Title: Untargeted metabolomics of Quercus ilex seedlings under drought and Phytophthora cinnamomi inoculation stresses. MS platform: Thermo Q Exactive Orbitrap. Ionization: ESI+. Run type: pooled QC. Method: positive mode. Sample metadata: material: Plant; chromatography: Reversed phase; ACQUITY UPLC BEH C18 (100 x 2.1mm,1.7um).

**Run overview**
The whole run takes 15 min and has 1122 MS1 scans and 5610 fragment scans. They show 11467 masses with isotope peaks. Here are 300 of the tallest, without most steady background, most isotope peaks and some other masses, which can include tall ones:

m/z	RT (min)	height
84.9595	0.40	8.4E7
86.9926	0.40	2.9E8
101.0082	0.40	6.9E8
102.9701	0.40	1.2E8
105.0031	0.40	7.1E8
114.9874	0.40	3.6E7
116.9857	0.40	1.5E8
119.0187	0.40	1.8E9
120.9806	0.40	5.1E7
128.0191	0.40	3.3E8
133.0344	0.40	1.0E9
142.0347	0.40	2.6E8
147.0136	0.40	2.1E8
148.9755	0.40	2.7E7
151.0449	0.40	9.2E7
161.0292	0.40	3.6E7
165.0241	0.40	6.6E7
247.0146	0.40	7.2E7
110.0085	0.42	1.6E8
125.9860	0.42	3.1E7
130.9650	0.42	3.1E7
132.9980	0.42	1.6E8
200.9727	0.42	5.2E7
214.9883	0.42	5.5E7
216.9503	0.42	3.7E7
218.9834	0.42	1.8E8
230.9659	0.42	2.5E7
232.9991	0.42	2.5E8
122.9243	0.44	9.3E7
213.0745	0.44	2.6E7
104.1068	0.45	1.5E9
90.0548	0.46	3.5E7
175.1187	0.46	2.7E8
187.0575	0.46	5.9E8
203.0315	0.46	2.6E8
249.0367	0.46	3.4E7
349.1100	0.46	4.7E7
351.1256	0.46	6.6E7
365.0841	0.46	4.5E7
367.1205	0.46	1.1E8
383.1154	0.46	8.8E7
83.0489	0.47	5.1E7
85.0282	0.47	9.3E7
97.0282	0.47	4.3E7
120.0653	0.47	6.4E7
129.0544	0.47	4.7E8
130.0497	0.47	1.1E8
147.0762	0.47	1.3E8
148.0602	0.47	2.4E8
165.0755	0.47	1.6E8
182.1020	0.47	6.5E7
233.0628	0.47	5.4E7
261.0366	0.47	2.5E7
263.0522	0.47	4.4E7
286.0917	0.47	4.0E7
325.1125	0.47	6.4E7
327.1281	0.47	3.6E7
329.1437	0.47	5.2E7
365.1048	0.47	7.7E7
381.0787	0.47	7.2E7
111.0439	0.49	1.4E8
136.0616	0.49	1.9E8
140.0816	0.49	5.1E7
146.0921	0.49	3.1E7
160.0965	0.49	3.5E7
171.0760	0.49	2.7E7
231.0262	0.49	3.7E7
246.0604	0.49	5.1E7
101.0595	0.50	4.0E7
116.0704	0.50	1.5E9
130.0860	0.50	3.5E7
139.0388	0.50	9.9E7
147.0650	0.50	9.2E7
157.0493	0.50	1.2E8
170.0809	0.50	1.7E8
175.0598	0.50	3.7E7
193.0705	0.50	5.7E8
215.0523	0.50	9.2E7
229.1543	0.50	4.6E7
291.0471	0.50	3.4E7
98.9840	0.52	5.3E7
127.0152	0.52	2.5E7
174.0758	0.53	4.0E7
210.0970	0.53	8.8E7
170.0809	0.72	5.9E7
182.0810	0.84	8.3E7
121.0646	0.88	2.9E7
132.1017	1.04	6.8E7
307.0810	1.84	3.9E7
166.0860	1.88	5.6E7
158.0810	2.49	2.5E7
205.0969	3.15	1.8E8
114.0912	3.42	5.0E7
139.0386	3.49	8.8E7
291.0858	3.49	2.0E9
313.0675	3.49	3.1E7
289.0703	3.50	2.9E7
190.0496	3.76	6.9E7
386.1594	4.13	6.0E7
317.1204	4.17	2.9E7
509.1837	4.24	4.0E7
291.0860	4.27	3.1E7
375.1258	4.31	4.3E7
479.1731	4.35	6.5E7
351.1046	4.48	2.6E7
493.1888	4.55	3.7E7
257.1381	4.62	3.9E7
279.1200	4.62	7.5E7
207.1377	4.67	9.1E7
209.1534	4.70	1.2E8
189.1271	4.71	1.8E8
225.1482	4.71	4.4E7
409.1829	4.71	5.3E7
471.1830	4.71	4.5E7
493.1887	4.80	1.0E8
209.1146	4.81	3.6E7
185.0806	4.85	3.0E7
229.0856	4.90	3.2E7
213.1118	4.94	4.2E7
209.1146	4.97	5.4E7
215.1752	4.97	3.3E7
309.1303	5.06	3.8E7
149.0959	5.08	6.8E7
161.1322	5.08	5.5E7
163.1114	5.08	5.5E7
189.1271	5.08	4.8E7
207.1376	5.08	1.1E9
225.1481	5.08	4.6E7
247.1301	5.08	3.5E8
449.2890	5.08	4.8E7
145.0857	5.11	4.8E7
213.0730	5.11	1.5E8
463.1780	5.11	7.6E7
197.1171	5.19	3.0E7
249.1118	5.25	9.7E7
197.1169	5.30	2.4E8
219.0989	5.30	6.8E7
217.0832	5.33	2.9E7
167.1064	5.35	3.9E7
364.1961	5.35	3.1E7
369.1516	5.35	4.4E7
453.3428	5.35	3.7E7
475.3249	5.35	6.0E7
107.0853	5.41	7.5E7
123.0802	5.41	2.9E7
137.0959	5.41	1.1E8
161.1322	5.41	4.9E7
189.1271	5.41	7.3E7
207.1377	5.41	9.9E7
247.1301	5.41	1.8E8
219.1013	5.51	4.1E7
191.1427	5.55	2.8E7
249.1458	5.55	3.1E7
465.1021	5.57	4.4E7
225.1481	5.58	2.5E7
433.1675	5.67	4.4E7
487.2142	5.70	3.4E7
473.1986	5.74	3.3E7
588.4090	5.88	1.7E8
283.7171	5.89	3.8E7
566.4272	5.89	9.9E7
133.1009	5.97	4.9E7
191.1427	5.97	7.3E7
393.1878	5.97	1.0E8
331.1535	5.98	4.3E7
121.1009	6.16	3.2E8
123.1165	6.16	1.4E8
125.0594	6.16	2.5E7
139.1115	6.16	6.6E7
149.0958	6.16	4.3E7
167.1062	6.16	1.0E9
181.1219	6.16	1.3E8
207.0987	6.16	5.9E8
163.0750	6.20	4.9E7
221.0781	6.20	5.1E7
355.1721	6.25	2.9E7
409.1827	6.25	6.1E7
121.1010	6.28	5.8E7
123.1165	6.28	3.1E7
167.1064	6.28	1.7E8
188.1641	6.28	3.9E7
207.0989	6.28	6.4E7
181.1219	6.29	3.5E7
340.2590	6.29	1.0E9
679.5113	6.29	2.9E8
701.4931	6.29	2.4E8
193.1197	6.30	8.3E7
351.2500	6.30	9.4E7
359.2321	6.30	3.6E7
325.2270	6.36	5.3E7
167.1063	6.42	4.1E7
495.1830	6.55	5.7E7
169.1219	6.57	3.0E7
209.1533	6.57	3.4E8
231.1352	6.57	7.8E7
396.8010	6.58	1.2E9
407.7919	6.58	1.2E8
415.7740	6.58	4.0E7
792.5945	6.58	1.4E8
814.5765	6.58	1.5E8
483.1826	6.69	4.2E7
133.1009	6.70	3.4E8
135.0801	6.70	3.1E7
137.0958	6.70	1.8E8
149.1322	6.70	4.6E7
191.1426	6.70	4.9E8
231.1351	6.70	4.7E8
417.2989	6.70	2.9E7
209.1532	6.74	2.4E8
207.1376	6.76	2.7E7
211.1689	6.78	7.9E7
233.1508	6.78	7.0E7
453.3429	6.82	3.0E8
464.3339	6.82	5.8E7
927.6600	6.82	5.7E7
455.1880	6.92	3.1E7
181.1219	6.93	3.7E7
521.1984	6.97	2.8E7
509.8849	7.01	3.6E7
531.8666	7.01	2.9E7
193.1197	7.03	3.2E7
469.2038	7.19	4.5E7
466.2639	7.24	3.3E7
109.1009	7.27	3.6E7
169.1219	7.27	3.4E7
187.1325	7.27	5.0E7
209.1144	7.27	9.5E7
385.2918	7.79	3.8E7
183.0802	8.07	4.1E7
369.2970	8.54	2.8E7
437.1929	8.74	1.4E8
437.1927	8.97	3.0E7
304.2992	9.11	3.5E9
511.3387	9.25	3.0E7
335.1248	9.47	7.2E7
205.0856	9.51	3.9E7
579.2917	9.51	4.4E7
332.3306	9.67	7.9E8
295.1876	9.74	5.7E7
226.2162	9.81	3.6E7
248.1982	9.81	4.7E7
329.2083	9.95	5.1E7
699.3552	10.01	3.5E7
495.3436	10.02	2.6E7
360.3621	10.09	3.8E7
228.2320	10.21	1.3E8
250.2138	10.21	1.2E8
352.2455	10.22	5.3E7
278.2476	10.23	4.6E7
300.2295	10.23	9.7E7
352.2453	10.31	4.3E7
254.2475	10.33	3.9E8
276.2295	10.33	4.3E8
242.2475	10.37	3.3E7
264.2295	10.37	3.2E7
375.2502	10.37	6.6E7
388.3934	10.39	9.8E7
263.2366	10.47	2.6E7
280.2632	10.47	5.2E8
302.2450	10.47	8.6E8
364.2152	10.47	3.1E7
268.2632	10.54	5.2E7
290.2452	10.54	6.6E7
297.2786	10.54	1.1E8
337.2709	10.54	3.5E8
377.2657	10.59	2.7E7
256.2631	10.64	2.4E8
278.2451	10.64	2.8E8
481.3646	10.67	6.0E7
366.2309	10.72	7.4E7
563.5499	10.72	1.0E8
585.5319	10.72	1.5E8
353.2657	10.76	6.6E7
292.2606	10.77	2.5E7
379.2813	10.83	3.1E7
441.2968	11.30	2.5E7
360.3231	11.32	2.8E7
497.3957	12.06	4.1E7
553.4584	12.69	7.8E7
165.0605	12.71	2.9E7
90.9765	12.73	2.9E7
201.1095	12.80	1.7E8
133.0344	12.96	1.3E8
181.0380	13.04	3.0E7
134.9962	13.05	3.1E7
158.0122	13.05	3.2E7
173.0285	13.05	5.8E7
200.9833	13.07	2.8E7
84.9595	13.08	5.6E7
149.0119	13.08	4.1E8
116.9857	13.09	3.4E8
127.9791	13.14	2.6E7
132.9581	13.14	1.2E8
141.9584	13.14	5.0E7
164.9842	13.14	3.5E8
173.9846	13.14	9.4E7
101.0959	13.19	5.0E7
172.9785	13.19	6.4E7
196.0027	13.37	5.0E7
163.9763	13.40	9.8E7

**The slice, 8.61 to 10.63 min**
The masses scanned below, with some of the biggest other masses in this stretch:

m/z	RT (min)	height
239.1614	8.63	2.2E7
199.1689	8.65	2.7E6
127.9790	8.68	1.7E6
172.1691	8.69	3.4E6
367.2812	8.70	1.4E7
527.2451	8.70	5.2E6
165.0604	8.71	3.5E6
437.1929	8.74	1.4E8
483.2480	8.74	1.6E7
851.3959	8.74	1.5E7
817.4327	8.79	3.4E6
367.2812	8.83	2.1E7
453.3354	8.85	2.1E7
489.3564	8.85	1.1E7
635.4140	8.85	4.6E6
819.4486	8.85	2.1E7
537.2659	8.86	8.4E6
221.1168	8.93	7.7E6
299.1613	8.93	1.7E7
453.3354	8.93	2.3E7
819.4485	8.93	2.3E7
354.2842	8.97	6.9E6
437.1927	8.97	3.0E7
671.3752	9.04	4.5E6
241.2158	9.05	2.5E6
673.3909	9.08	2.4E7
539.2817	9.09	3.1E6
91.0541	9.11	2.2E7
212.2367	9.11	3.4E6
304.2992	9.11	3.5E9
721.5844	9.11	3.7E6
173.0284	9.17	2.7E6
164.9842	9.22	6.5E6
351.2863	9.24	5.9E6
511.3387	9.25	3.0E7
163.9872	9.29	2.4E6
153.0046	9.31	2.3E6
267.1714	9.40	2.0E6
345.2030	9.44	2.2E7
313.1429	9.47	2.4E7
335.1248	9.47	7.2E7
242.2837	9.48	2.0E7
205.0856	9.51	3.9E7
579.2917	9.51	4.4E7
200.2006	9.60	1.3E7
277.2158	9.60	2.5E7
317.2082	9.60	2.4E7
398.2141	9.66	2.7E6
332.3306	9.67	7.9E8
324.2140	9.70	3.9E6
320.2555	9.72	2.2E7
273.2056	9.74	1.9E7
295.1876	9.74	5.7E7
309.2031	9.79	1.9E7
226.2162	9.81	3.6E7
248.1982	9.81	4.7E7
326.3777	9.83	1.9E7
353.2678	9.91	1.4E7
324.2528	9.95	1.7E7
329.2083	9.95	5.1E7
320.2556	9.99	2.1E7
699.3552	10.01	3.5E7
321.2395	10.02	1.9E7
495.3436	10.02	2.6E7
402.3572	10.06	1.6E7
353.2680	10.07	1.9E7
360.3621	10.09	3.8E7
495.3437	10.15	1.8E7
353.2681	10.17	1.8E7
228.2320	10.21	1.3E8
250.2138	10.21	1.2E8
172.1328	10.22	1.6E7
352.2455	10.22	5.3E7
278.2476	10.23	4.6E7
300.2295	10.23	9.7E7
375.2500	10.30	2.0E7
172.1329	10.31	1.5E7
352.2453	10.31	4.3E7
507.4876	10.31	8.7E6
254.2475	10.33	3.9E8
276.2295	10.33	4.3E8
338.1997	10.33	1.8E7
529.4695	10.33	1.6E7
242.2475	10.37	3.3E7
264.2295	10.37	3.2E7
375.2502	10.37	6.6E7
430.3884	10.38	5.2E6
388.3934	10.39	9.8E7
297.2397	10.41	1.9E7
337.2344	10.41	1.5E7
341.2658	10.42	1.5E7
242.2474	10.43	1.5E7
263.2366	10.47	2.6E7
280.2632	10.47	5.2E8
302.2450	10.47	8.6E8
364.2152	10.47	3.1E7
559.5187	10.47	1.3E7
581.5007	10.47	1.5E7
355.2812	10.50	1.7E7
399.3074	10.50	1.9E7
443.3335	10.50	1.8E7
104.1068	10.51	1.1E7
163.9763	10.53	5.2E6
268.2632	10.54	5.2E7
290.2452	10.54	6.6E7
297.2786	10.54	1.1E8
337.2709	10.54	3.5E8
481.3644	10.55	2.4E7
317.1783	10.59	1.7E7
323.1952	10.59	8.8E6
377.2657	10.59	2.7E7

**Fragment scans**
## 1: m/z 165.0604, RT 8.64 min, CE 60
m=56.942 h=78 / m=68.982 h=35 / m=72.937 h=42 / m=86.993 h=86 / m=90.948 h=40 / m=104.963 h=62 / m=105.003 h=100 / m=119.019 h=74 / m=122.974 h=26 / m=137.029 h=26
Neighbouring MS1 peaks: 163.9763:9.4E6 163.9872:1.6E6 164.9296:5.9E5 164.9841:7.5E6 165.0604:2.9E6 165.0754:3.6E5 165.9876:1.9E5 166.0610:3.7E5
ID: Reads as magnesium adduct ion (MgC4H13O5+). (p = 0.82) The spectrum may be mixed.

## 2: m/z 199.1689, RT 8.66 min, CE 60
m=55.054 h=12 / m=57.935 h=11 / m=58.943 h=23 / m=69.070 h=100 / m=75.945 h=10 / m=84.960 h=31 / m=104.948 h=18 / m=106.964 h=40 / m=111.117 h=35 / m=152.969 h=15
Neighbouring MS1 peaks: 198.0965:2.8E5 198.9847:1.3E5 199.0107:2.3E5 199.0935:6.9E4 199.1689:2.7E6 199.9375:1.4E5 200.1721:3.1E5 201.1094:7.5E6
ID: The ion is C12H23O2+. (p = 1.00).
Peaks:
  m/z 111.117 C8H15+ loss of C4H8O2
  m/z 69.070 C5H9+ loss of C7H14O2
  m/z 55.054 C4H7+ loss of C8H16O2

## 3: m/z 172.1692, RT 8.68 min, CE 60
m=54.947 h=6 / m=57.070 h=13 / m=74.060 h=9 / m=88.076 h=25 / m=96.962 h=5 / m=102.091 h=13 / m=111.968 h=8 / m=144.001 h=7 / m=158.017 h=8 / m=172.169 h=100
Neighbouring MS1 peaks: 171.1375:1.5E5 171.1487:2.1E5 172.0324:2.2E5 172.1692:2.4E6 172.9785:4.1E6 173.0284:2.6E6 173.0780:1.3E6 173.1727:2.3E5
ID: The ion is C10H22NO+. (p = 0.98).
Candidates for C10H21NO [M+H]+, with the chance of each:
  Decanamide, CCCCCCCCCC(N)=O 0.21
  none of these 0.79
Peaks:
  m/z 172.169 C10H22NO+ precursor
  m/z 102.091 C5H12NO+ loss of C5H10
  m/z 88.076 C4H10NO+ loss of C6H12
  m/z 74.060 C3H8NO+ loss of C7H14
  m/z 57.070 C4H9+ loss of C6H13NO

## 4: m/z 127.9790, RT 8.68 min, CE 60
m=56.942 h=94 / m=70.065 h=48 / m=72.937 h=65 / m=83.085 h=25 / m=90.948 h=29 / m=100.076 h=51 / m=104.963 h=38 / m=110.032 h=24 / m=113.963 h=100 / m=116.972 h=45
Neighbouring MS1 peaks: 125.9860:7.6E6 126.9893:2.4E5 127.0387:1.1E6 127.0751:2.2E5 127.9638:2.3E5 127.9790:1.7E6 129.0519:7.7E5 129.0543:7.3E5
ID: Unassigned.

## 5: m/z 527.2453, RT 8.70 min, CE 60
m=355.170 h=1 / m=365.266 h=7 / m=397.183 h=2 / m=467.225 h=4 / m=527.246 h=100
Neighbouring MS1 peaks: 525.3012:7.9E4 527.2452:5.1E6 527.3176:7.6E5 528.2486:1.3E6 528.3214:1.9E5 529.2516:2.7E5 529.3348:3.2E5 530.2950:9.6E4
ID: Likely formula C24H40O11 ([M+Na]+, ion C24H40NaO11+). (p = 0.95).
Peaks:
  m/z 527.246 C24H40NaO11+ precursor
  m/z 467.225 C22H36NaO9+ loss of C2H4O2
  m/z 397.183 C18H30NaO8+ loss of C6H10O3
  m/z 365.266 C20H38NaO4+ loss of C4H2O7

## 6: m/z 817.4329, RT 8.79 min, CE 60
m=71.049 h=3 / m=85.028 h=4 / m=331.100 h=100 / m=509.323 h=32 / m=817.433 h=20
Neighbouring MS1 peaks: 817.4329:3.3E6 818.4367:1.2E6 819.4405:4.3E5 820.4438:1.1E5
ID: Likely formula C42H66O14 ([M+Na]+, ion C42H66NaO14+). (p = 0.99).
Peaks:
  m/z 817.433 C42H66NaO14+ precursor
  m/z 509.323 C30H46NaO5+
  m/z 331.100 C12H20NaO9+

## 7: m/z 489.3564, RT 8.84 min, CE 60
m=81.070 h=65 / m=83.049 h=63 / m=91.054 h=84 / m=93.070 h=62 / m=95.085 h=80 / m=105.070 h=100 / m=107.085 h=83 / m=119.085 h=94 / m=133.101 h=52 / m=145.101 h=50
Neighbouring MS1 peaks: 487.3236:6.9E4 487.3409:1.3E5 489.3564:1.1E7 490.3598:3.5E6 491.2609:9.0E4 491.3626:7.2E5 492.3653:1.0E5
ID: The ion is C30H49O5+. (p = 1.00). Class: Prenol lipids.
Peaks:
  m/z 145.101 C11H13+
  m/z 133.101 C10H13+
  m/z 119.085 C9H11+
  m/z 107.085 C8H11+
  m/z 105.070 C8H9+
  m/z 95.085 C7H11+
  m/z 93.070 C7H9+
  m/z 91.054 C7H7+
  m/z 83.049 C5H7O+
  m/z 81.070 C6H9+

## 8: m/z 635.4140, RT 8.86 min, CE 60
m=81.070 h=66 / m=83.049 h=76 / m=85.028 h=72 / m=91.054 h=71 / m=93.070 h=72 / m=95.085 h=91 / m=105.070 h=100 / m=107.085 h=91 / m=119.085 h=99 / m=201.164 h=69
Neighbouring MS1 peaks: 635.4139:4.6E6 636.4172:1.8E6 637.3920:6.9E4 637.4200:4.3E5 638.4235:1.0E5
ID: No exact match. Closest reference: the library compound, C=C(C)C(O)CCC(C)(O)C1(O)CCC2(C)C1C(OC(C)=O)CC1C3(C)CCC(OC(=O)CC(=O)O)C(C)(C)C3CCC12C ([M+H]+ 621.3997), shifted by +14.0157 (+CH2). 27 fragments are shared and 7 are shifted. Ion C36H59O9+, neutral C36H58O9. Suggests one more CH2 (methylated form or homolog). The formula is firmer than the structure.
Peaks:
  m/z 201.164 C15H21+
  m/z 119.085 C9H11+
  m/z 107.085 C8H11+
  m/z 105.070 C8H9+
  m/z 95.085 C7H11+
  m/z 93.070 C7H9+
  m/z 91.054 C7H7+
  m/z 83.049 C5H7O+
  m/z 81.070 C6H9+

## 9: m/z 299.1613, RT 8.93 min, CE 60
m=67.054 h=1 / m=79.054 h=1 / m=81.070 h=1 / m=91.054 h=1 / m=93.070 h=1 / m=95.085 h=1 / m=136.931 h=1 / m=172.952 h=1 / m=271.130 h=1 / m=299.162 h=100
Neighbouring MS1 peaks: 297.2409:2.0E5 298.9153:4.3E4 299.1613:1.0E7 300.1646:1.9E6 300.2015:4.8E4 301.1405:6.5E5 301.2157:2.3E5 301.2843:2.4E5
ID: The ion is C17H24NaO3+. This ion alone may not settle the call. (p = 0.98).
Peaks:
  m/z 299.162 C17H24NaO3+ precursor
  m/z 271.130 C15H20NaO3+ loss of C2H4
  m/z 95.085 C7H11+
  m/z 93.070 C7H9+
  m/z 91.054 C7H7+
  m/z 81.070 C6H9+
  m/z 79.054 C6H7+
  m/z 67.054 C5H7+

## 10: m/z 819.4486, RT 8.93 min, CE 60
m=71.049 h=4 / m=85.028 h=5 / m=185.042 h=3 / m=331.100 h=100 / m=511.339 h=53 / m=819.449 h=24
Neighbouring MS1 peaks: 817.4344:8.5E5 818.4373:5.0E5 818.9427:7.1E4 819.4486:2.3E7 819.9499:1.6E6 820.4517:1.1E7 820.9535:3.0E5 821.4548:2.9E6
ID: Likely formula C42H68O14 ([M+Na]+, ion C42H68NaO14+). (p = 0.99). Class: Prenol lipids.
Peaks:
  m/z 819.449 C42H68NaO14+ precursor
  m/z 511.339 C30H48NaO5+
  m/z 331.100 C12H20NaO9+
  m/z 85.028 C4H5O2+
  m/z 71.049 C4H7O+

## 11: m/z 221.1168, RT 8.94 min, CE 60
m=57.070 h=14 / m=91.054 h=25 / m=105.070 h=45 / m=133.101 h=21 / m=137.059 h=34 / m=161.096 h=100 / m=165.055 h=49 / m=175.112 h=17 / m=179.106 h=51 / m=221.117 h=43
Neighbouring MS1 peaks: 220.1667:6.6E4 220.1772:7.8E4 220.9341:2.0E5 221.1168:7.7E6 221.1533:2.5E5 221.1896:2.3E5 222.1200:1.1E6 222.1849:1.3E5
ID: The ion is C13H17O3+. (p = 1.00).
Peaks:
  m/z 221.117 C13H17O3+ precursor
  m/z 179.106 C11H15O2+ loss of C2H2O
  m/z 175.112 C12H15O+ loss of CH2O2
  m/z 165.055 C9H9O3+ loss of C4H8
  m/z 161.096 C11H13O+ loss of C2H4O2
  m/z 137.059 C8H9O2+ loss of C5H8O
  m/z 133.101 C10H13+ loss of C3H4O3
  m/z 105.070 C8H9+ loss of C5H8O3
  m/z 91.054 C7H7+ loss of C6H10O3
  m/z 57.070 C4H9+ loss of C9H8O3

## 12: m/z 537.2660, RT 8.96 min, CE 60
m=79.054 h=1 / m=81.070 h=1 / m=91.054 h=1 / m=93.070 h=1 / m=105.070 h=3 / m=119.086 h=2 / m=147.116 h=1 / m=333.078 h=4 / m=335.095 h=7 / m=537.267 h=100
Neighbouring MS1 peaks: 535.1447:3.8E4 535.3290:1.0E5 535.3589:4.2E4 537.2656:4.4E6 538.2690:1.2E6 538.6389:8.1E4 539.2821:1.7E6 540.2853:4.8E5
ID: Likely formula C26H42O10 ([M+Na]+, ion C26H42NaO10+). (p = 0.95).
Peaks:
  m/z 537.267 C26H42NaO10+ precursor
  m/z 335.095 C11H20NaO10+
  m/z 333.078 C11H18NaO10+
  m/z 147.116 C11H15+
  m/z 119.086 C9H11+
  m/z 105.070 C8H9+
  m/z 93.070 C7H9+
  m/z 91.054 C7H7+
  m/z 81.070 C6H9+
  m/z 79.054 C6H7+

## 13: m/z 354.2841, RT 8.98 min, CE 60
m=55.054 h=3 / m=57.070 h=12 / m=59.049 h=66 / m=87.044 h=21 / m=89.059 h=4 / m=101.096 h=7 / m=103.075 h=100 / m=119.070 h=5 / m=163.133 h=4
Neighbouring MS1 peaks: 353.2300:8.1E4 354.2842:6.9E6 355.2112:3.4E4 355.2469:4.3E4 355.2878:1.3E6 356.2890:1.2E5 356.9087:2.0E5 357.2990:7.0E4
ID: Likely formula C17H36O6 ([M+NH4]+, ion C17H40NO6+). (p = 0.95). Class: Organooxygen compounds.
Candidates for C17H36O6 [M+NH4]+, with the chance of each:
  CCCCOCCOCCOCOCCOCCOCCCC 0.42
  none of these 0.58
Peaks:
  m/z 163.133 C8H19O3+ loss of C9H21NO3
  m/z 119.070 C5H11O3+
  m/z 103.075 C5H11O2+
  m/z 101.096 C6H13O+
  m/z 87.044 C4H7O2+
  m/z 59.049 C3H7O+
  m/z 57.070 C4H9+

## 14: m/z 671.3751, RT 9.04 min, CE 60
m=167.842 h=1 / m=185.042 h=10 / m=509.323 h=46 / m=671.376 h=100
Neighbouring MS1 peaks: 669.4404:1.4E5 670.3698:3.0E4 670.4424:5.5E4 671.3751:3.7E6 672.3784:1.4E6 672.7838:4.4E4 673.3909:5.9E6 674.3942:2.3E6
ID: The ion is C36H56NaO10+. (p = 0.98). Class: Prenol lipids.
Peaks:
  m/z 671.376 C36H56NaO10+ precursor
  m/z 509.323 C30H46NaO5+ loss of C6H10O5
  m/z 185.042 C6H10NaO5+

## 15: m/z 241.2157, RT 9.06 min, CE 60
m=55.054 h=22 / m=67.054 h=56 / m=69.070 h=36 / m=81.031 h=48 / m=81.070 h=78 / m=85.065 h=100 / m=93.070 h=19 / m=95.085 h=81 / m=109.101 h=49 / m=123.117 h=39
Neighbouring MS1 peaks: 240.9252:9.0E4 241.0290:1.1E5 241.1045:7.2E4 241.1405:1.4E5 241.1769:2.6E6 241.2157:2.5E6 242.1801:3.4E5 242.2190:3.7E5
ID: The ion is C15H29O2+. (p = 0.99).
Peaks:
  m/z 123.117 C9H15+ loss of C6H14O2
  m/z 109.101 C8H13+ loss of C7H16O2
  m/z 95.085 C7H11+ loss of C8H18O2
  m/z 93.070 C7H9+
  m/z 85.065 C5H9O+ loss of C10H20O
  m/z 81.070 C6H9+ loss of C9H20O2
  m/z 69.070 C5H9+ loss of C10H20O2
  m/z 67.054 C5H7+ loss of C10H22O2
  m/z 55.054 C4H7+ loss of C11H22O2

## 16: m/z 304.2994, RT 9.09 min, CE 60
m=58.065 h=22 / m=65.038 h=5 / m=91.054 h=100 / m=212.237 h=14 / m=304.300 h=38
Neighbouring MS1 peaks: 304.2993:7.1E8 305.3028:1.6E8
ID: [M]+ of C21H38N: Benzododecinium, CCCCCCCCCCCC[N+](C)(C)Cc1ccccc1, or an isomer much like it. (p = 0.97). Class: Benzene and substituted derivatives.
Peaks:
  m/z 304.300 C21H38N+ precursor
  m/z 212.237 C14H30N+ loss of C7H8
  m/z 91.054 C7H7+
  m/z 65.038 C5H5+
  m/z 58.065 C3H8N+

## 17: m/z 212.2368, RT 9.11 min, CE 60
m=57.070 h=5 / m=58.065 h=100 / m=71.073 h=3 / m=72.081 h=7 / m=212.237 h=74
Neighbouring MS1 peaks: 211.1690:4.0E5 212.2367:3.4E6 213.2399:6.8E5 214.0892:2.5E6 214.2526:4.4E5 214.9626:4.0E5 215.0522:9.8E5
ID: Comes out with scan 16, whose fragments include this mass, so it may be a piece broken off in the ion source. Going by this scan only: The ion is C14H30N+. (p = 1.00).
Peaks:
  m/z 212.237 C14H30N+ precursor
  m/z 72.081 C4H10N+ loss of C10H20
  m/z 58.065 C3H8N+ loss of C11H22
  m/z 57.070 C4H9+ loss of C10H21N

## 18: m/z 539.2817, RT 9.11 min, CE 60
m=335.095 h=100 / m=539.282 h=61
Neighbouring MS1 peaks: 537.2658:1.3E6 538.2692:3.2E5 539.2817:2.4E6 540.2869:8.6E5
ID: Likely formula C26H44O10 ([M+Na]+, ion C26H44NaO10+). (p = 0.97). Class: Prenol lipids.
Candidates for C26H44O10 [M+Na]+, with the chance of each:
  CC1CCC(C(C)(C)OC2OC(COC3OCC(O)C(O)C3O)C(O)C(O)C2O)CC2=C1CCC2C 0.34
  CC1=CCCC2(C)CCC(C(C)(C)OC3OC(COC4OCC(O)C(O)C4O)C(O)C(O)C3O)CC12 (in silico) 0.04
  none of these 0.62
Peaks:
  m/z 539.282 C26H44NaO10+ precursor
  m/z 335.095 C11H20NaO10+

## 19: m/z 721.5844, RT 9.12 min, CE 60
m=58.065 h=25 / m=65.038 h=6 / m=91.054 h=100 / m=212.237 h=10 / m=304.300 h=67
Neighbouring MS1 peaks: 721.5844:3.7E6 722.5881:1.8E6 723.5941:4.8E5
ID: Ranked ion formulas (unconfirmed): C39H82N2O7P+, score 0.88. Under C39H82N2O7P+: fragment formulas: 304.300 C21H38N+, 212.237 C14H30N+, 91.054 C7H7+, 65.038 C5H5+, 58.065 C3H8N+.

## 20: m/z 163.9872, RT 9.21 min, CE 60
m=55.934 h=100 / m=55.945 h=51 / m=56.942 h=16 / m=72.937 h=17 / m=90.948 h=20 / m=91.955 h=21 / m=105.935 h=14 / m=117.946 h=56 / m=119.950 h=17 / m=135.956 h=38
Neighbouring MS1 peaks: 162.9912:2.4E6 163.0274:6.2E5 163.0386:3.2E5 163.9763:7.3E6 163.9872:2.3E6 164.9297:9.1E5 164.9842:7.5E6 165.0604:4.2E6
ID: Reads as inorganic or metal-containing ion. A better scan would help confirm this. (p = 0.78) The spectrum may be mixed.

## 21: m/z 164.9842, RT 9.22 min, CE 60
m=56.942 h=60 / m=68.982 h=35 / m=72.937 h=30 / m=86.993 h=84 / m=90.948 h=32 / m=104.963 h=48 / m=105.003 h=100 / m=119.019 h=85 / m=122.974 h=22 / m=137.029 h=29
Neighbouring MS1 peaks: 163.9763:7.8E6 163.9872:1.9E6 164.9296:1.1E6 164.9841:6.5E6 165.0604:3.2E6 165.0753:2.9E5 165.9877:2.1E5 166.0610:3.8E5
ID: Reads as inorganic or metal-containing ion. (p = 0.80)

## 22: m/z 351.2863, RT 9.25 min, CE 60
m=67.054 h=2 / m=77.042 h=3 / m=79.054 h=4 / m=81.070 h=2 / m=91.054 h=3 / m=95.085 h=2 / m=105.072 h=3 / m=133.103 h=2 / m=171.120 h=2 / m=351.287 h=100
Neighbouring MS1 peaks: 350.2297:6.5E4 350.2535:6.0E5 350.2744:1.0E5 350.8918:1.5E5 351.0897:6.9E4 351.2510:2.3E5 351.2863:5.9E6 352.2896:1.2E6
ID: By mass alone: 95.085 C7H11+, 91.054 C7H7+, 81.070 C6H9+, 79.054 C6H7+, 67.054 C5H7+. Possible markers: 91.054 (benzyl or tropylium).

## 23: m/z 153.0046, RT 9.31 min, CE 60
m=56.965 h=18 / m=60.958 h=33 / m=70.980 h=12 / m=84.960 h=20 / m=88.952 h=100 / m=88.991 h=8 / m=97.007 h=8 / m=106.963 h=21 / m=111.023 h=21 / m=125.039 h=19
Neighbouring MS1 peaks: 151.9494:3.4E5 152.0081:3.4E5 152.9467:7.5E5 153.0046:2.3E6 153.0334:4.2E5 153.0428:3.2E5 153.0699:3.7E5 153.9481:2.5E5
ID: Reads as inorganic or metal-containing ion. (p = 0.80) The spectrum may be mixed.

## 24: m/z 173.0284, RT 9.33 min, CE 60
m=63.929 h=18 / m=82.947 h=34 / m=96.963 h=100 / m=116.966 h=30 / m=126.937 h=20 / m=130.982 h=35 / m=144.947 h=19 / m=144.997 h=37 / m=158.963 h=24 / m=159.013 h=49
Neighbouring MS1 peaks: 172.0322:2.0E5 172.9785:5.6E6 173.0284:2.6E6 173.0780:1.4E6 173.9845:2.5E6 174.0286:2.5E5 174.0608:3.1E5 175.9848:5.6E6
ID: Reads as inorganic or metal-containing ion. (p = 0.80) The spectrum may be mixed.

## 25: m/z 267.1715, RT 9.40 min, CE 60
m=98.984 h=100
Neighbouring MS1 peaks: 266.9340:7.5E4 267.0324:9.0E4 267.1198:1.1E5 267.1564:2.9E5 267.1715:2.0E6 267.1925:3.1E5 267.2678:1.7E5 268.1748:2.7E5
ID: Tentatively Tributyl phosphate, CCCCOP(=O)(OCCCC)OCCCC or a related isomer (C12H27O4P, [M+H]+). (p = 0.60). Class: Organic phosphoric acids and derivatives.
Candidates for C12H27O4P [M+H]+, with the chance of each:
  Tributyl phosphate, CCCCOP(=O)(OCCCC)OCCCC 0.46
  Triisobutyl phosphate, CC(C)COP(=O)(OCC(C)C)OCC(C)C 0.13
  none of these 0.41
Peaks:
  m/z 98.984 H4O4P+ loss of C12H24

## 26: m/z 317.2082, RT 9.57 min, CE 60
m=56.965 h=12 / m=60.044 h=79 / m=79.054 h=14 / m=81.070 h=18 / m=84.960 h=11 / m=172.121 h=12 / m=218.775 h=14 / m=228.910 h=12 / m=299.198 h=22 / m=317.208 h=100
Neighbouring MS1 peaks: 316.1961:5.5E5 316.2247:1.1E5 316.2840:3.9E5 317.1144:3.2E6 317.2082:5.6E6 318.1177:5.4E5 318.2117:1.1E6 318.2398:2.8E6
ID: Losses from the precursor: H2O to 299.198. By mass alone: 81.070 C6H9+, 79.054 C6H7+, 60.044 C2H6NO+.

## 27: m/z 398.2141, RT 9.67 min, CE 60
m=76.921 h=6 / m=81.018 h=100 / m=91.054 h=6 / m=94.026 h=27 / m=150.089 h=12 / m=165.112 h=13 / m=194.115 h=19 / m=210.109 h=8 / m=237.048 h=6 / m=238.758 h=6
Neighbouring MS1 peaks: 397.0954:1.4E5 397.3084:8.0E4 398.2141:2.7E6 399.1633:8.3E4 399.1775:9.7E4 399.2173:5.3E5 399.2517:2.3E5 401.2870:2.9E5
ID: By mass alone: 165.112 C7H17O4+, 91.054 C7H7+. Ranked ion formulas (unconfirmed): C18H33NNaO7+, score 0.48.

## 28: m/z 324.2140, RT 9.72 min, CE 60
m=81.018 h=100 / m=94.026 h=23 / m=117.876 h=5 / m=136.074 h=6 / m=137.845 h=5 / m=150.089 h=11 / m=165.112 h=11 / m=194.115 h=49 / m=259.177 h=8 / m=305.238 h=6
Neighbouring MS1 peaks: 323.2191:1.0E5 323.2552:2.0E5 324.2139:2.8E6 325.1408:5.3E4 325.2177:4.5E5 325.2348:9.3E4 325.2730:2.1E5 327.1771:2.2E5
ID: By mass alone: 165.112 C7H17O4+. Ranked ion formulas (unconfirmed): C16H31NNaO4+, score 0.22.

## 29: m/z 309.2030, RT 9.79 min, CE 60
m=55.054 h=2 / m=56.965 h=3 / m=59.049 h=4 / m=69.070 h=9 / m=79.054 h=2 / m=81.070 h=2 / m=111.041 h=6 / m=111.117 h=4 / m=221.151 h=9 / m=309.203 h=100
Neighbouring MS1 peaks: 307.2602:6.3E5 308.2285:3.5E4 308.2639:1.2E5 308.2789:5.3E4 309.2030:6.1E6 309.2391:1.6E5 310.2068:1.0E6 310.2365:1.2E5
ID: [M+Na]+ of C16H30O4, probably 2,2,4-Trimethyl-1,3-pentadienol diisobutyrate, CC(C)C(=O)OCC(C)(C)C(OC(=O)C(C)C)C(C)C. (p = 0.71). Class: Carboxylic acids and derivatives.
Candidates for C16H30O4 [M+Na]+, with the chance of each:
  2,2,4-Trimethyl-1,3-pentadienol diisobutyrate, CC(C)C(=O)OCC(C)(C)C(OC(=O)C(C)C)C(C)C 0.71
  2,4,4-trimethylpentane-1,3-diyl bis(2-methylpropanoate), CC(C)C(=O)OCC(C)C(OC(=O)C(C)C)C(C)(C)C 0.05
  (3-butanoyloxy-2,2,4-trimethylpentyl) butanoate, CCCC(=O)OCC(C)(C)C(OC(=O)CCC)C(C)C 0.04
  none of these 0.20
Peaks:
  m/z 309.203 C16H30NaO4+ precursor
  m/z 221.151 C12H22NaO2+ loss of C4H8O2
  m/z 111.117 C8H15+ loss of C8H15NaO4
  m/z 111.041 C4H8NaO2+ loss of C12H22O2
  m/z 81.070 C6H9+
  m/z 79.054 C6H7+
  m/z 69.070 C5H9+
  m/z 59.049 C3H7O+
  m/z 55.054 C4H7+

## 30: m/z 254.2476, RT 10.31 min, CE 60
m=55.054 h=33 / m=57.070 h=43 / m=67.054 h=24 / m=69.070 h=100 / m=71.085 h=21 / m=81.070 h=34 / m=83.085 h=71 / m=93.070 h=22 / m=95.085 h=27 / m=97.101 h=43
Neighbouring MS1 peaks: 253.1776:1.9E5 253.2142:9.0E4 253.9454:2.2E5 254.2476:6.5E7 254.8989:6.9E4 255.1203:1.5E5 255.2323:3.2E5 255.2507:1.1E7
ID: The ion is C16H32NO+. (p = 1.00).
Peaks:
  m/z 97.101 C7H13+ loss of C9H19NO
  m/z 95.085 C7H11+ loss of C9H21NO
  m/z 93.070 C7H9+
  m/z 83.085 C6H11+ loss of C10H21NO
  m/z 81.070 C6H9+ loss of C10H23NO
  m/z 71.085 C5H11+ loss of C11H21NO
  m/z 69.070 C5H9+ loss of C11H23NO
  m/z 67.054 C5H7+ loss of C11H25NO
  m/z 57.070 C4H9+ loss of C12H23NO
  m/z 55.054 C4H7+ loss of C12H25NO

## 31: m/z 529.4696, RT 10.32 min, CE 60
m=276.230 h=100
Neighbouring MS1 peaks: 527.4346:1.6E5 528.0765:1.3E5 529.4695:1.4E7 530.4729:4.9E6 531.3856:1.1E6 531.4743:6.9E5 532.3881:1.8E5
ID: Elutes with scan 30, and together they fit one molecule, C16H31NO, as [M+H]+ there and [2M+Na]+ here. A weak lead: FA 16:1 amide, C16H31NO, [2M+Na]+. This ion alone may not settle the call. (p = 0.62).
Peaks:
  m/z 276.230 C16H31NNaO+

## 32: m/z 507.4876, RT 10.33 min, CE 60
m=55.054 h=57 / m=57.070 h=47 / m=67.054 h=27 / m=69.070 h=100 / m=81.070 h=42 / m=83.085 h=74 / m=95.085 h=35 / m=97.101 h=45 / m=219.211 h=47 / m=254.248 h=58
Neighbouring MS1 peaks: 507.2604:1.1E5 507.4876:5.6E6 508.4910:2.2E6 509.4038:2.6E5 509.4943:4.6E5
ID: Comes out with scan 31, and together they fit one molecule, C16H31NO, as [2M+Na]+ there and [2M+H]+ here. So this ion is probably C32H63N2O2+.
Peaks:
  m/z 254.248 C16H32NO+
  m/z 219.211 C16H27+
  m/z 97.101 C7H13+
  m/z 95.085 C7H11+
  m/z 83.085 C6H11+
  m/z 81.070 C6H9+
  m/z 69.070 C5H9+
  m/z 67.054 C5H7+
  m/z 57.070 C4H9+
  m/z 55.054 C4H7+

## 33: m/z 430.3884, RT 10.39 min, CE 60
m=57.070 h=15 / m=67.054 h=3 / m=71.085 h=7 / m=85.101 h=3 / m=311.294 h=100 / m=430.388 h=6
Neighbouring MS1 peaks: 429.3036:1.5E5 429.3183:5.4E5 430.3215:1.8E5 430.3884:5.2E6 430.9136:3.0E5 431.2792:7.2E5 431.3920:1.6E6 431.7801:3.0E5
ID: The ion is C25H52NO4+. (p = 0.93). Class: Fatty Acyls.
Peaks:
  m/z 430.388 C25H52NO4+ precursor
  m/z 311.294 C20H39O2+ loss of C5H13NO2
  m/z 71.085 C5H11+
  m/z 57.070 C4H9+

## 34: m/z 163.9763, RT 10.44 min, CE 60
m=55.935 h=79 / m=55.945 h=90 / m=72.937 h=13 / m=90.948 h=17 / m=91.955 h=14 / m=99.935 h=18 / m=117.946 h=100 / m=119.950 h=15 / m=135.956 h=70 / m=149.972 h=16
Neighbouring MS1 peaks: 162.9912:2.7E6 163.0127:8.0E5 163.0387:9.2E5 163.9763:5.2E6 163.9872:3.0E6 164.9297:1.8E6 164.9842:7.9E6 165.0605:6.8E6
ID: Reads as inorganic or metal-containing ion. (p = 0.80)

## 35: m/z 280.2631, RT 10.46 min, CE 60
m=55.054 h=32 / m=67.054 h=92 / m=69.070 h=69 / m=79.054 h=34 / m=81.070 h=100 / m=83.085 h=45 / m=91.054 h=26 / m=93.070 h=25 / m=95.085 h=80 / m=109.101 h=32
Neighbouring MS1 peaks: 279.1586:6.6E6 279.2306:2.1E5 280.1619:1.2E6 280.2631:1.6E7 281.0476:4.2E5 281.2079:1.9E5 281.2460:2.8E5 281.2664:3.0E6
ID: The ion is C18H34NO+. (p = 1.00). Class: Fatty Acyls.
Peaks:
  m/z 109.101 C8H13+ loss of C10H21NO
  m/z 95.085 C7H11+ loss of C11H23NO
  m/z 93.070 C7H9+ loss of C11H25NO
  m/z 91.054 C7H7+
  m/z 83.085 C6H11+ loss of C12H23NO
  m/z 81.070 C6H9+ loss of C12H25NO
  m/z 79.054 C6H7+
  m/z 69.070 C5H9+
  m/z 67.054 C5H7+
  m/z 55.054 C4H7+

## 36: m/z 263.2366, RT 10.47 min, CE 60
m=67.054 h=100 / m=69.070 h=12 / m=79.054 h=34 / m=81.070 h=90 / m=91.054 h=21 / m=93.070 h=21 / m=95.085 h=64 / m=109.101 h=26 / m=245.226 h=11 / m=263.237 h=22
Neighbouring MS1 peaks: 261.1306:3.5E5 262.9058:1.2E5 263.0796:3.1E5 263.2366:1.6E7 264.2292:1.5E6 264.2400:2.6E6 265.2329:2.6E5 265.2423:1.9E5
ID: Elutes with scan 35, and the two masses fit one molecule, C18H33NO, as [M+H]+ there and [M+H-NH3]+ here. The ion is then C18H31O+.
Peaks:
  m/z 263.237 C18H31O+ precursor
  m/z 245.226 C18H29+ loss of H2O
  m/z 109.101 C8H13+ loss of C10H18O
  m/z 95.085 C7H11+ loss of C11H20O
  m/z 93.070 C7H9+ loss of C11H22O
  m/z 91.054 C7H7+ loss of C11H24O
  m/z 81.070 C6H9+ loss of C12H22O
  m/z 79.054 C6H7+ loss of C12H24O
  m/z 69.070 C5H9+ loss of C13H22O
  m/z 67.054 C5H7+ loss of C13H24O

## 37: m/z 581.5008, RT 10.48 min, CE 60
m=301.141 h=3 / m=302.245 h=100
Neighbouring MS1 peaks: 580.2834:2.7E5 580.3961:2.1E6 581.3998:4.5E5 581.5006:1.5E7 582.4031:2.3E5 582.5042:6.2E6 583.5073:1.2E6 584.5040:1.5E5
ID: Elutes with scan 35, and together they fit one molecule, C18H33NO, as [M+H]+ there and [2M+Na]+ here. That would make the ion C36H66N2NaO2+.
Peaks:
  m/z 302.245 C18H33NNaO+

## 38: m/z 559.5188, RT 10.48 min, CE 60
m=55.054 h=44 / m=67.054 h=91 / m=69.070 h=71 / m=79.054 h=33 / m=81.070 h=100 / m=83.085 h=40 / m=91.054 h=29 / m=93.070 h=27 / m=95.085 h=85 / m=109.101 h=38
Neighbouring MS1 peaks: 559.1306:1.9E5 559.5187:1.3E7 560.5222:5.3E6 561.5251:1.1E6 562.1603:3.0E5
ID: Appears at about the same time as scan 35, and the two masses fit one molecule, C18H33NO, as [M+H]+ there and [2M+H]+ here. That would make the ion C36H67N2O2+.
Peaks:
  m/z 109.101 C8H13+
  m/z 95.085 C7H11+
  m/z 93.070 C7H9+
  m/z 91.054 C7H7+
  m/z 83.085 C6H11+
  m/z 81.070 C6H9+
  m/z 79.054 C6H7+
  m/z 69.070 C5H9+
  m/z 67.054 C5H7+
  m/z 55.054 C4H7+

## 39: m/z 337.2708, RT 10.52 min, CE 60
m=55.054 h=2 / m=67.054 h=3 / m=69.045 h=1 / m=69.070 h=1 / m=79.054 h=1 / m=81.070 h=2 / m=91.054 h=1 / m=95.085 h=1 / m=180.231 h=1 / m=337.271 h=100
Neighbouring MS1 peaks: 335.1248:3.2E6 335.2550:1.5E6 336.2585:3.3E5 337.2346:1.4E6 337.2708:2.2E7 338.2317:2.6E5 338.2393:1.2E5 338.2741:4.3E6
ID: Likely formula C19H38O3 ([M+Na]+, ion C19H38NaO3+). This ion alone may not settle the call. (p = 0.92).
Peaks:
  m/z 337.271 C19H38NaO3+ precursor
  m/z 95.085 C7H11+
  m/z 91.054 C7H7+
  m/z 81.070 C6H9+
  m/z 79.054 C6H7+
  m/z 69.070 C5H9+
  m/z 67.054 C5H7+
  m/z 55.054 C4H7+

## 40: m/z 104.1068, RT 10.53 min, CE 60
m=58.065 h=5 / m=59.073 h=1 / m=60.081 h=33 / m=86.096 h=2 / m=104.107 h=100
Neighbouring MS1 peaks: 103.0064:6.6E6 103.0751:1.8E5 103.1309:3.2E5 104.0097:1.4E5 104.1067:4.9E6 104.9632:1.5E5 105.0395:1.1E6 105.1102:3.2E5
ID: The ion is C5H14NO+. (p = 1.00).
Peaks:
  m/z 104.107 C5H14NO+ precursor
  m/z 86.096 C5H12N+ loss of H2O
  m/z 60.081 C3H10N+ loss of C2H4O
  m/z 58.065 C3H8N+ loss of C2H6O

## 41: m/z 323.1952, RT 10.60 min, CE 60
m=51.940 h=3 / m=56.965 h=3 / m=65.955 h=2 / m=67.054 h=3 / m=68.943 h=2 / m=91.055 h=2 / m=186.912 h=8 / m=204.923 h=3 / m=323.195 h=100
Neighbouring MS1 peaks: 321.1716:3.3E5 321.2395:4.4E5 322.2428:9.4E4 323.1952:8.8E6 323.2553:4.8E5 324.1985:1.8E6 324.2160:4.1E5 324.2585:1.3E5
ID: By mass alone: 91.055 C7H7+, 67.054 C5H7+. Possible markers: 91.055 (benzyl or tropylium).

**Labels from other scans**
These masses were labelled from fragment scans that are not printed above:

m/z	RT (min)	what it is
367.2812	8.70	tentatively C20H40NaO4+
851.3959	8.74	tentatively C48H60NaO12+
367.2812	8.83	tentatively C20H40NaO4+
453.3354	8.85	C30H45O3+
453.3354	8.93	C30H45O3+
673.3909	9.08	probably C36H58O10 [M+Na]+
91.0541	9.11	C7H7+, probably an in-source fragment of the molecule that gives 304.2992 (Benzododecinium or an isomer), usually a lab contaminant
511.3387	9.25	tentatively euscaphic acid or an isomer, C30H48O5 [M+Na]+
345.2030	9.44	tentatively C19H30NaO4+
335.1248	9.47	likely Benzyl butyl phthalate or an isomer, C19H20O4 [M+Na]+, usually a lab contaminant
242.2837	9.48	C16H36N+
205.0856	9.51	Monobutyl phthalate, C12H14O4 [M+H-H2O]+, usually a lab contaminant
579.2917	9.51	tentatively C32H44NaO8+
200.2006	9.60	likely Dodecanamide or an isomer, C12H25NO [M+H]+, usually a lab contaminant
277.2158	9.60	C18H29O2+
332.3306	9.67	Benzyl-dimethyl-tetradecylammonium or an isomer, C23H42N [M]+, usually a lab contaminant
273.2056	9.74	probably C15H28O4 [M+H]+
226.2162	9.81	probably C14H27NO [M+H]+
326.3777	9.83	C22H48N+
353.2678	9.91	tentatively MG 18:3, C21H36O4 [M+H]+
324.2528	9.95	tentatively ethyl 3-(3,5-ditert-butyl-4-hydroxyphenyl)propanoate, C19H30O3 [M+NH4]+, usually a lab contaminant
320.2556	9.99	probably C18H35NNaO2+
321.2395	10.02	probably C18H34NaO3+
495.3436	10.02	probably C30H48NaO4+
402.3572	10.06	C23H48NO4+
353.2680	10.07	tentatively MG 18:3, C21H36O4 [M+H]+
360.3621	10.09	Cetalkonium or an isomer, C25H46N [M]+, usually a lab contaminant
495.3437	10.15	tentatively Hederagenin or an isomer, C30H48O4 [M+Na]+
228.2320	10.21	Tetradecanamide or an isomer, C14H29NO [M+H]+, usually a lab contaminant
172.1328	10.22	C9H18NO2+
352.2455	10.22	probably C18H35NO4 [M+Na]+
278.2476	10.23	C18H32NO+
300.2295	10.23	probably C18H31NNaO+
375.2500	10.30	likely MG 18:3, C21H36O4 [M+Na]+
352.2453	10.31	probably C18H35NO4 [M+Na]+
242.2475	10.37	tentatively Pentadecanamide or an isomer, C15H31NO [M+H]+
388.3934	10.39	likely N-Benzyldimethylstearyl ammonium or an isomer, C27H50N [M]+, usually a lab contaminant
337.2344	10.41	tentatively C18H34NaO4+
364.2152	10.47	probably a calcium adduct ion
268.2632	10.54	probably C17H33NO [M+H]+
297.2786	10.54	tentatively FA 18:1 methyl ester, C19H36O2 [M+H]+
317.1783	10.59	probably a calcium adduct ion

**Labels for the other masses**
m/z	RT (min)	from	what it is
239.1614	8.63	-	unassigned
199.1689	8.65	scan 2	C12H23O2+
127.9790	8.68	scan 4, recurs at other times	unassigned (perhaps background, or a peak's tail)
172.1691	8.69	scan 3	C10H22NO+
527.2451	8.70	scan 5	probably C24H40O11 [M+Na]+
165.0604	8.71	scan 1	probably a magnesium adduct ion
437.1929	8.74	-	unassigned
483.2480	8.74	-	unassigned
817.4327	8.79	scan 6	probably C42H66O14 [M+Na]+
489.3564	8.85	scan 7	C30H49O5+
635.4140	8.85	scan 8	probably C36H58O9 [M+H]+
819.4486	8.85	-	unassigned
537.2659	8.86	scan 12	probably C26H42O10 [M+Na]+
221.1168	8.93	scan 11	C13H17O3+
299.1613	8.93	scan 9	probably C17H24NaO3+
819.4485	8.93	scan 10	probably C42H68O14 [M+Na]+
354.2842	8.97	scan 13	probably C17H36O6 [M+NH4]+
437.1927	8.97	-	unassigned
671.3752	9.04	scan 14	C36H56NaO10+
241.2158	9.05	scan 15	C15H29O2+
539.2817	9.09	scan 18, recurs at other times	probably C26H44O10 [M+Na]+ (perhaps background, or a peak's tail)
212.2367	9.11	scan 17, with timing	C14H30N+, probably an in-source fragment of the molecule that gives 304.2992 (Benzododecinium or an isomer), usually a lab contaminant
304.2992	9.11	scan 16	Benzododecinium or an isomer, C21H38N [M]+, usually a lab contaminant
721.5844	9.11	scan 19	unassigned
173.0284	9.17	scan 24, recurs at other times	probably an inorganic or metal-containing ion (perhaps background, or a peak's tail)
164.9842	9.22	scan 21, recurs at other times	probably an inorganic or metal-containing ion (perhaps background, or a peak's tail)
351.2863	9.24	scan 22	unassigned
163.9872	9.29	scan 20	probably an inorganic or metal-containing ion
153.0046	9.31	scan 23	probably an inorganic or metal-containing ion
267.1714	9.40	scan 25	tentatively Tributyl phosphate or an isomer, C12H27O4P [M+H]+, usually a lab contaminant
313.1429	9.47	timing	probably [M+H]+ of the molecule that gives 335.1248 (likely Benzyl butyl phthalate or an isomer), usually a lab contaminant
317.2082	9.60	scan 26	unassigned
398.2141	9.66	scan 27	unassigned
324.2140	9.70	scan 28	unassigned
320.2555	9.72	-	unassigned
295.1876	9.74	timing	probably [M+Na]+ of the molecule that gives 273.2056 (C15H28O4)
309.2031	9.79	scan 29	likely 2,2,4-Trimethyl-1,3-pentadienol diisobutyrate, C16H30O4 [M+Na]+, usually a lab contaminant
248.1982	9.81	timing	probably [M+Na]+ of the molecule that gives 226.2162 (C14H27NO)
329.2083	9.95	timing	probably [M+Na]+ of the molecule that gives 324.2528 (C19H30O3), usually a lab contaminant
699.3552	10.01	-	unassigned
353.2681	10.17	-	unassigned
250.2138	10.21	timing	probably [M+Na]+ of the molecule that gives 228.2320 (Tetradecanamide or an isomer), usually a lab contaminant
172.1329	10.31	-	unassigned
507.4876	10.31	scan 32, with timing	probably [2M+H]+ of the molecule that gives 529.4695 (tentatively FA 16:1 amide), usually a lab contaminant
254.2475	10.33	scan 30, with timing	probably [M+H]+ of the molecule that gives 529.4695 (tentatively FA 16:1 amide), usually a lab contaminant
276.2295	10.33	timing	probably [M+Na]+ of the molecule that gives 529.4695 (tentatively FA 16:1 amide), usually a lab contaminant
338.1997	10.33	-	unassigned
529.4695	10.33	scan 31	tentatively FA 16:1 amide, C16H31NO [2M+Na]+, usually a lab contaminant
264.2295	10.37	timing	probably [M+Na]+ of the molecule that gives 242.2475 (tentatively Pentadecanamide or an isomer)
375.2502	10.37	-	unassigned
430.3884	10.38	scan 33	C25H52NO4+
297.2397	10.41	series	probably an ethoxylated polymer, one of a series with steps of C2H4O
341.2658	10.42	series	probably an ethoxylated polymer, one of a series with steps of C2H4O
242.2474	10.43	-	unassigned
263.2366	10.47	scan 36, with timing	probably [M+H-NH3]+ of the molecule that gives 280.2632 (C18H33NO)
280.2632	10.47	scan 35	C18H34NO+, which with 302.2450, 559.5187, 581.5007 and 263.2366 fits [M+H]+ of C18H33NO
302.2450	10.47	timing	probably [M+Na]+ of the molecule that gives 280.2632 (C18H33NO)
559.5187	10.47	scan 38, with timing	probably [2M+H]+ of the molecule that gives 280.2632 (C18H33NO)
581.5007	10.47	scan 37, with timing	probably [2M+Na]+ of the molecule that gives 280.2632 (C18H33NO)
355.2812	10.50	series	probably an ethoxylated polymer, one of a series with steps of C2H4O
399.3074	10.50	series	probably an ethoxylated polymer, one of a series with steps of C2H4O
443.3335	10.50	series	probably an ethoxylated polymer, one of a series with steps of C2H4O
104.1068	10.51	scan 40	C5H14NO+
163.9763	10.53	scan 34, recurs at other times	probably an inorganic or metal-containing ion (perhaps background, or a peak's tail)
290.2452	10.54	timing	probably [M+Na]+ of the molecule that gives 268.2632 (C17H33NO)
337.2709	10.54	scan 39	probably C19H38O3 [M+Na]+
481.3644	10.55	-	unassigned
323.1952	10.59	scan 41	unassigned
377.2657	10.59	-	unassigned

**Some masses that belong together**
- At 9.11 min, 3 masses probably come from one molecule, Benzododecinium or an isomer (C21H38N), usually a lab contaminant: 304.2992 [M]+, 91.0541 fragment and 212.2367 fragment.
- At 9.47 min, 2 masses probably come from one molecule, likely Benzyl butyl phthalate or an isomer (C19H20O4), usually a lab contaminant: 335.1248 [M+Na]+ and 313.1429 [M+H]+.
- At 9.74 min, 2 masses probably come from one molecule, C15H28O4: 273.2056 [M+H]+ and 295.1876 [M+Na]+.
- At 9.81 min, 2 masses probably come from one molecule, C14H27NO: 226.2162 [M+H]+ and 248.1982 [M+Na]+.
- At 9.95 min, 2 masses probably come from one molecule, tentatively ethyl 3-(3,5-ditert-butyl-4-hydroxyphenyl)propanoate (C19H30O3), usually a lab contaminant: 324.2528 [M+NH4]+ and 329.2083 [M+Na]+.
- At 10.21 min, 2 masses probably come from one molecule, Tetradecanamide or an isomer (C14H29NO), usually a lab contaminant: 228.2320 [M+H]+ and 250.2138 [M+Na]+.
- At 10.33 min, 4 masses probably come from one molecule, tentatively FA 16:1 amide (C16H31NO), usually a lab contaminant: 529.4695 [2M+Na]+, 254.2475 [M+H]+, 276.2295 [M+Na]+ and 507.4876 [2M+H]+.
- At 10.37 min, 2 masses probably come from one molecule, tentatively Pentadecanamide or an isomer (C15H31NO): 242.2475 [M+H]+ and 264.2295 [M+Na]+.
- At 10.47 min, 5 masses probably come from one molecule, C18H33NO: 280.2632 [M+H]+, 302.2450 [M+Na]+, 559.5187 [2M+H]+, 581.5007 [2M+Na]+ and 263.2366 [M+H-NH3]+.
- At 10.54 min, 2 masses probably come from one molecule, C17H33NO: 268.2632 [M+H]+ and 290.2452 [M+Na]+.